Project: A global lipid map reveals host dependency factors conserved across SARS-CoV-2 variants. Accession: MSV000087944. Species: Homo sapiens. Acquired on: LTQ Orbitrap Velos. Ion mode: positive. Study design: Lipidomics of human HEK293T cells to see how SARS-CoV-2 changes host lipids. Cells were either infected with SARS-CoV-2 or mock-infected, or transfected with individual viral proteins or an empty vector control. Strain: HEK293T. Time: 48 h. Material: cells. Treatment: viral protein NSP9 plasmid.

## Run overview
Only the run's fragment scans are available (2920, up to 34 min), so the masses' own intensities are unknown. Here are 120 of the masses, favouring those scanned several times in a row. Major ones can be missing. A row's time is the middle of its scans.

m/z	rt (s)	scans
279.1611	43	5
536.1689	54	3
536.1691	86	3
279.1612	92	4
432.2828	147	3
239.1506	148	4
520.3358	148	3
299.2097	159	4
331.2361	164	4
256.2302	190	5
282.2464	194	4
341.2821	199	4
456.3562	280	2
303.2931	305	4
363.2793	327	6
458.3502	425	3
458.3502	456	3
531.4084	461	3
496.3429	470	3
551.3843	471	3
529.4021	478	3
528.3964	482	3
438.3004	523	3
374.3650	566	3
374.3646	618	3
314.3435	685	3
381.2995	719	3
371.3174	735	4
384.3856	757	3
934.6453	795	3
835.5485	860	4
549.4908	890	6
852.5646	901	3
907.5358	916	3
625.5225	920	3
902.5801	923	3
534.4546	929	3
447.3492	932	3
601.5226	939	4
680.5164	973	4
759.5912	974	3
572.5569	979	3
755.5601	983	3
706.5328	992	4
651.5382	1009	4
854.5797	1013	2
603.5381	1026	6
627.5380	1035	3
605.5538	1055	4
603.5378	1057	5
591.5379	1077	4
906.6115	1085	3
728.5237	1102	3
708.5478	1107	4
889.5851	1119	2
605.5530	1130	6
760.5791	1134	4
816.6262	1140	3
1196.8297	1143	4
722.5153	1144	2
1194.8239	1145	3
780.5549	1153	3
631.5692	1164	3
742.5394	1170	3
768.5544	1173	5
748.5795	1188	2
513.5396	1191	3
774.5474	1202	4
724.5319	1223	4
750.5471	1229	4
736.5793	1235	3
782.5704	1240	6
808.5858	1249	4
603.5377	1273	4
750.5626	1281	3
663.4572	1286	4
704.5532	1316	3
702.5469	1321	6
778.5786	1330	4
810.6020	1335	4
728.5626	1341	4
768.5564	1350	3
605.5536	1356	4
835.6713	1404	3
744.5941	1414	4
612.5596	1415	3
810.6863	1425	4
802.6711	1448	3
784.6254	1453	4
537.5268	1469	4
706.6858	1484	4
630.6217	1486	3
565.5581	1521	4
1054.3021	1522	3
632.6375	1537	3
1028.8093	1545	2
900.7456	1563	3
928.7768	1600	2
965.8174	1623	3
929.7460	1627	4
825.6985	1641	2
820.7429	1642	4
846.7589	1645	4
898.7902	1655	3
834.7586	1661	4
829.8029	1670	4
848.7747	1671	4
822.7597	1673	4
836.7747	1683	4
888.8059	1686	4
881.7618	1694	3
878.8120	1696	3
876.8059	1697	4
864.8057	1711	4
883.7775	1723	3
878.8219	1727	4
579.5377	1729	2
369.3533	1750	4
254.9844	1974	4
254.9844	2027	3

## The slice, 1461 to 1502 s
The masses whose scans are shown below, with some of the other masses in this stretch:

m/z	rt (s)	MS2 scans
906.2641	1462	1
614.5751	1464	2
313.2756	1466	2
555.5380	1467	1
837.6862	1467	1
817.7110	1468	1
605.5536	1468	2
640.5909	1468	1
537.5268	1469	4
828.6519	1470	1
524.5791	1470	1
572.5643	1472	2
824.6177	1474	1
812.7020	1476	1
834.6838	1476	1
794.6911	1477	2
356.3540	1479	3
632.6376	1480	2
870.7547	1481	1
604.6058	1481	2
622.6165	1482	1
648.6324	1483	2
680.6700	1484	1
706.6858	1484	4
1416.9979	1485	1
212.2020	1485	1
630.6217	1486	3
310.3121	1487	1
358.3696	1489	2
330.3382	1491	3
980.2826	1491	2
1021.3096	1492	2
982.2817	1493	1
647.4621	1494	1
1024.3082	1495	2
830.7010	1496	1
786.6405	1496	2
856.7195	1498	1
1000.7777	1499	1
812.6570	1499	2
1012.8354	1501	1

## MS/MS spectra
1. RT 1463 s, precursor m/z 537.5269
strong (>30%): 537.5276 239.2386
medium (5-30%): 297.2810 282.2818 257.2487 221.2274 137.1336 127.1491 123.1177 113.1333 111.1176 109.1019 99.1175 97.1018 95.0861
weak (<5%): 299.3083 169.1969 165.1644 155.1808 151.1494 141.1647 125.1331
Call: Formula candidates: C35H69O3+, score 0.90. The first would be C35H68O3 as [M+H]+. Assuming C35H69O3+: assigned ions: 297.2810 C19H37O2+, 257.2487 C16H33O2+, 239.2386 C16H31O+, 221.2274 C16H29+, 169.1969 C12H25+, 165.1644 C12H21+, 155.1808 C11H23+, 151.1494 C11H19+, 141.1647 C10H21+, 137.1336 C10H17+, 127.1491 C9H19+, 125.1331 C9H17+, 123.1177 C9H15+, 113.1333 C8H17+, 111.1176 C8H15+, 109.1019 C8H13+, 99.1175 C7H15+, 97.1018 C7H13+, 95.0861 C7H11+.

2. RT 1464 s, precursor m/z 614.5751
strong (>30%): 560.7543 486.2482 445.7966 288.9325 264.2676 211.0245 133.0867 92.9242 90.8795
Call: Ion formula probably C37H76NO5+. A better scan would help confirm this.

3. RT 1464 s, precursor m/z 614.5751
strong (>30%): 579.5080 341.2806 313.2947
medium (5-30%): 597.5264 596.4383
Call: Ion formula probably C37H76NO5+. A better scan would help confirm this. Some main peaks are unassigned, so the spectrum may be mixed.

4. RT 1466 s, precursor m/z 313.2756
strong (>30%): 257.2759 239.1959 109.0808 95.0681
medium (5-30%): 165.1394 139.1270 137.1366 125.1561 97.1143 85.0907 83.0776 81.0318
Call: Composition C19H37O3+; not identified further. A better scan would help confirm this. Some main peaks are unassigned, so the spectrum may be mixed.

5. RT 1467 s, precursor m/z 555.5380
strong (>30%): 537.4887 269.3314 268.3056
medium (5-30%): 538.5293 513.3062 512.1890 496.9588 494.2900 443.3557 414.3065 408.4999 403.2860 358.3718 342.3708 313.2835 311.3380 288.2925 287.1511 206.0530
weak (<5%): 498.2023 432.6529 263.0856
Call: Ion formula probably C35H71O4+. This ion alone may not settle the call. Some main peaks are unassigned, so the spectrum may be mixed.

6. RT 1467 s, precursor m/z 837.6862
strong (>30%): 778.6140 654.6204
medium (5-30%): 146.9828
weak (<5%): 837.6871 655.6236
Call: Likely the lipid SM 42:1;O2 (C47H95N2O6P, [M+Na]+).
Peak formulas, by exact mass: 146.9828: C2H5NaO4P+; 778.6140: C44H86NNaO6P+ (loss of C3H9N); 837.6871: C47H95N2NaO6P+ (precursor)

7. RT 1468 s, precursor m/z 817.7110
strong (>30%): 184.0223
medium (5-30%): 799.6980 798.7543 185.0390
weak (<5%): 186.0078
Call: Ion formula probably C47H96N2O6P+. What was isolated is the M+2 isotope of that ion.

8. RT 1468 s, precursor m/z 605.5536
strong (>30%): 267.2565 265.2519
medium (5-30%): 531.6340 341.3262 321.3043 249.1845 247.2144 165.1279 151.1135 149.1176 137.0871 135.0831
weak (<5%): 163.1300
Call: Ion formula probably C39H73O4+.

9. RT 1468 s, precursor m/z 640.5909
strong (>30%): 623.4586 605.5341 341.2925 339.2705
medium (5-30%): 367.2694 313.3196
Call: Ion formula probably C39H78NO5+. A better scan would help confirm this.

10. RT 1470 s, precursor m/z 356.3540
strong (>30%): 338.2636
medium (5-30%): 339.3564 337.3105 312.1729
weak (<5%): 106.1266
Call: Composition C22H46NO2+; not identified further. Some main peaks are unassigned, so the spectrum may be mixed.

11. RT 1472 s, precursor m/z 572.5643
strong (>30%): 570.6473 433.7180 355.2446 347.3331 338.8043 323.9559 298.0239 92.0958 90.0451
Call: Ion formula probably C35H74NO4+. A better scan would help confirm this.

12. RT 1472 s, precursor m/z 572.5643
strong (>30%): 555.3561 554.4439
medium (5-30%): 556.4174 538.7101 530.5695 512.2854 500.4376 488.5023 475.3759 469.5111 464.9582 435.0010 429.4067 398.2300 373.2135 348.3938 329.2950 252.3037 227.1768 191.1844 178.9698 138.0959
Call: Ion formula probably C35H74NO4+. A better scan would help confirm this.

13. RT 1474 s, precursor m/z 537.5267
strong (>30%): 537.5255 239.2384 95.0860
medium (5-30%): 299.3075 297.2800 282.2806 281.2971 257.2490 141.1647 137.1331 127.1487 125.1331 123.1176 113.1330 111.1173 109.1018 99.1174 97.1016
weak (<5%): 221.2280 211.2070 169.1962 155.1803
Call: Formula candidates: C35H69O3+, score 0.75. The first would be C35H68O3 as [M+H]+. Assuming C35H69O3+: fragment formulas: 297.2800 C19H37O2+, 257.2490 C16H33O2+, 239.2384 C16H31O+, 221.2280 C16H29+, 211.2070 C14H27O+, 169.1962 C12H25+, 155.1803 C11H23+, 141.1647 C10H21+, 137.1331 C10H17+, 127.1487 C9H19+, 125.1331 C9H17+, 123.1176 C9H15+, 113.1330 C8H17+, 111.1173 C8H15+, 109.1018 C8H13+, 99.1174 C7H15+, 97.1016 C7H13+, 95.0860 C7H11+.

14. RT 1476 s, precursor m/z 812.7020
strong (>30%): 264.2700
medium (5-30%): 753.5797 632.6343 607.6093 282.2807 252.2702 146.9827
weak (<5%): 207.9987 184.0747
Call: Lipid: HexCer 18:1;O2/24:0 (C48H93NO8, [M+H]+). Double-bond positions are not determined.
Peak formulas, by exact mass: 252.2702: C17H34N+; 264.2700: C18H34N+; 282.2807: C18H36NO+

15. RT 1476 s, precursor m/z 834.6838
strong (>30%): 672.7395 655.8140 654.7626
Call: Comes out with scan 14, and the two masses fit one molecule, C48H93NO8, as [M+H]+ there and [M+Na]+ here. The ion is then C48H93NNaO8+.

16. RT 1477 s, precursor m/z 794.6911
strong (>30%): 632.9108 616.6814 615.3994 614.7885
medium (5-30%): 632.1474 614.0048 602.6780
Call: Composition C48H92NO7+; not identified further. A better scan would help confirm this. Some main peaks are unassigned, so the spectrum may be mixed.

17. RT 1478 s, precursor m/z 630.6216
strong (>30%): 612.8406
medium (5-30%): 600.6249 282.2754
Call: Composition C42H80NO2+; not identified further. A better scan would help confirm this. Some main peaks are unassigned, so the spectrum may be mixed.

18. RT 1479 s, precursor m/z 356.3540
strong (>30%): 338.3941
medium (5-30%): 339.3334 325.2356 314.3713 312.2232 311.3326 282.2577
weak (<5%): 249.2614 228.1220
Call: Composition C22H46NO2+; not identified further. Some main peaks are unassigned, so the spectrum may be mixed.

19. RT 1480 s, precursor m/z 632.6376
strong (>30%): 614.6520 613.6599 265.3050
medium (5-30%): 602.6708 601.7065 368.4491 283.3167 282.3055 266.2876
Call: Ion formula probably C42H82NO2+. A better scan would help confirm this. Some main peaks are unassigned, so the spectrum may be mixed.

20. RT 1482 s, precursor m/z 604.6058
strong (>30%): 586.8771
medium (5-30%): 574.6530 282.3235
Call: Composition C40H78NO2+; not identified further. A better scan would help confirm this. Some main peaks are unassigned, so the spectrum may be mixed.

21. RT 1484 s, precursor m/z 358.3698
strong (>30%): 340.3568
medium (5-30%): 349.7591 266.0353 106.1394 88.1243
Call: Ion formula probably C22H48NO2+.

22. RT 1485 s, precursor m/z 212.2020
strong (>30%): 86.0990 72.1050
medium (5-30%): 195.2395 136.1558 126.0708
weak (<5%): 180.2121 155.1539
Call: Ion formula probably C13H26NO+. Some main peaks are unassigned, so the spectrum may be mixed.

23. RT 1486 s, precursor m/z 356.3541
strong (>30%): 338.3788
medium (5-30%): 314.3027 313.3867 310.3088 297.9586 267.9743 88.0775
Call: Composition C22H46NO2+; not identified further. Some main peaks are unassigned, so the spectrum may be mixed.

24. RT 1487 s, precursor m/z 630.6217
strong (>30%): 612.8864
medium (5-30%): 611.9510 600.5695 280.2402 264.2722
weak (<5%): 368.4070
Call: Composition C42H80NO2+; not identified further. A better scan would help confirm this. Some main peaks are unassigned, so the spectrum may be mixed.

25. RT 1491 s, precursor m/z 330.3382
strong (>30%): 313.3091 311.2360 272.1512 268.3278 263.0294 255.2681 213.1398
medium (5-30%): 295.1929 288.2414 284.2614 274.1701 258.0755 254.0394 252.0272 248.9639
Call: C20H44NO2+; most likely C20H40O2 as [M+NH4]+. No structure assigned. Some main peaks are unassigned, so the spectrum may be mixed.

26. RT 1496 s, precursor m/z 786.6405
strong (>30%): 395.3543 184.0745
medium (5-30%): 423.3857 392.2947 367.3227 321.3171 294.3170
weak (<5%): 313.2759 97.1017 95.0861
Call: Tentatively the lipid PE O-40:2 (C45H88NO7P, [M+H]+).
Peak formulas, by exact mass: 95.0861: C7H11+; 97.1017: C7H13+; 184.0745: C5H15NO4P+; 294.3170: C20H40N+; 313.2759: C19H37O3+; 321.3171: C22H41O+; 367.3227: C23H43O3+; 392.2947: C20H43NO4P+; 395.3543: C25H47O3+; 423.3857: C27H51O3+

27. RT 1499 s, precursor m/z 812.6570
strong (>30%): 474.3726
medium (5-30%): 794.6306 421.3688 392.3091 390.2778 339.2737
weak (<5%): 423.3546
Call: C47H91NO7P+; most likely C47H92NO8P as [M+H-H2O]+. No structure assigned. Class: Glycerophospholipids.
Peak formulas, by exact mass: 390.2778: C20H41NO4P+; 421.3688: C27H49O3+; 474.3726: C26H53NO4P+

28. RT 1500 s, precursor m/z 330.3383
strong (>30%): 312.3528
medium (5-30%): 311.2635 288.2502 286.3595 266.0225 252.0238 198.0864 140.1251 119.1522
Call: Ion formula probably C20H44NO2+. Some main peaks are unassigned, so the spectrum may be mixed.

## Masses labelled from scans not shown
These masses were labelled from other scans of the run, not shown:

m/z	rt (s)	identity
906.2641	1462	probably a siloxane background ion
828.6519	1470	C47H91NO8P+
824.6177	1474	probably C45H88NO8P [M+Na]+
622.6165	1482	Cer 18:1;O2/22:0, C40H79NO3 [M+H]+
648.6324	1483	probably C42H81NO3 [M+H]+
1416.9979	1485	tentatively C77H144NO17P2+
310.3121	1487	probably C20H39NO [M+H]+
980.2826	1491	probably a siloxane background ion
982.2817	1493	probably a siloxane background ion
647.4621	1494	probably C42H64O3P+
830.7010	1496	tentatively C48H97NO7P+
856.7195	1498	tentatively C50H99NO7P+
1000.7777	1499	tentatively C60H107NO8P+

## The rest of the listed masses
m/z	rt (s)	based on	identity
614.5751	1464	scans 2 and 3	tentatively C37H76NO5+
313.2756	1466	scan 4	probably C19H37O3+ (the spectrum may be mixed)
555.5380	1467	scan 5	tentatively C35H71O4+ (the spectrum may be mixed)
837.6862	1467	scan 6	likely SM 42:1;O2, C47H95N2O6P [M+Na]+
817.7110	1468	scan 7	perhaps an isotope peak of C47H96N2O6P+
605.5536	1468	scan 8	tentatively C39H73O4+
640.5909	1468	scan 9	tentatively C39H78NO5+
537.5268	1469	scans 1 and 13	unknown
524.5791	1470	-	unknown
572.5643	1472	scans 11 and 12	tentatively C35H74NO4+
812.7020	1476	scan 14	HexCer 18:1;O2/24:0, C48H93NO8 [M+H]+
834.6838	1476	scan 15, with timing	probably [M+Na]+ of the molecule that gives 812.7020 (HexCer 18:1;O2/24:0)
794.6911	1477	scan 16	probably C48H92NO7+ (the spectrum may be mixed)
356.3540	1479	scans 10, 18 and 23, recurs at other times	probably C22H46NO2+ (the spectrum may be mixed) (perhaps background, or a peak's tail)
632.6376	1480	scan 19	tentatively C42H82NO2+ (the spectrum may be mixed)
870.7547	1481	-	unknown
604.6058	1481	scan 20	probably C40H78NO2+ (the spectrum may be mixed)
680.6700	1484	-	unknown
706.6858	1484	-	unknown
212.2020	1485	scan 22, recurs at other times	tentatively C13H26NO+ (the spectrum may be mixed) (perhaps background, or a peak's tail)
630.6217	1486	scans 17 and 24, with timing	probably [M+H-H2O]+ of the molecule that gives 648.6324 (C42H81NO3)
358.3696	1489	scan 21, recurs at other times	tentatively C22H48NO2+ (perhaps background, or a peak's tail)
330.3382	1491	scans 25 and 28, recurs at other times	probably C20H40O2 [M+NH4]+ (the spectrum may be mixed) (perhaps background, or a peak's tail)
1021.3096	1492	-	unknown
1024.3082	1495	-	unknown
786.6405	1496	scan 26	tentatively PE O-40:2, C45H88NO7P [M+H]+
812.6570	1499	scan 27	probably C47H92NO8P [M+H-H2O]+
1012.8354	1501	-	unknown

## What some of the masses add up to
- At 1476 s, 2 masses probably come from one molecule, HexCer 18:1;O2/24:0 (C48H93NO8): 812.7020 [M+H]+ and 834.6838 [M+Na]+.
- At 1483 s, 2 masses probably come from one molecule, C42H81NO3: 648.6324 [M+H]+ and 630.6217 [M+H-H2O]+.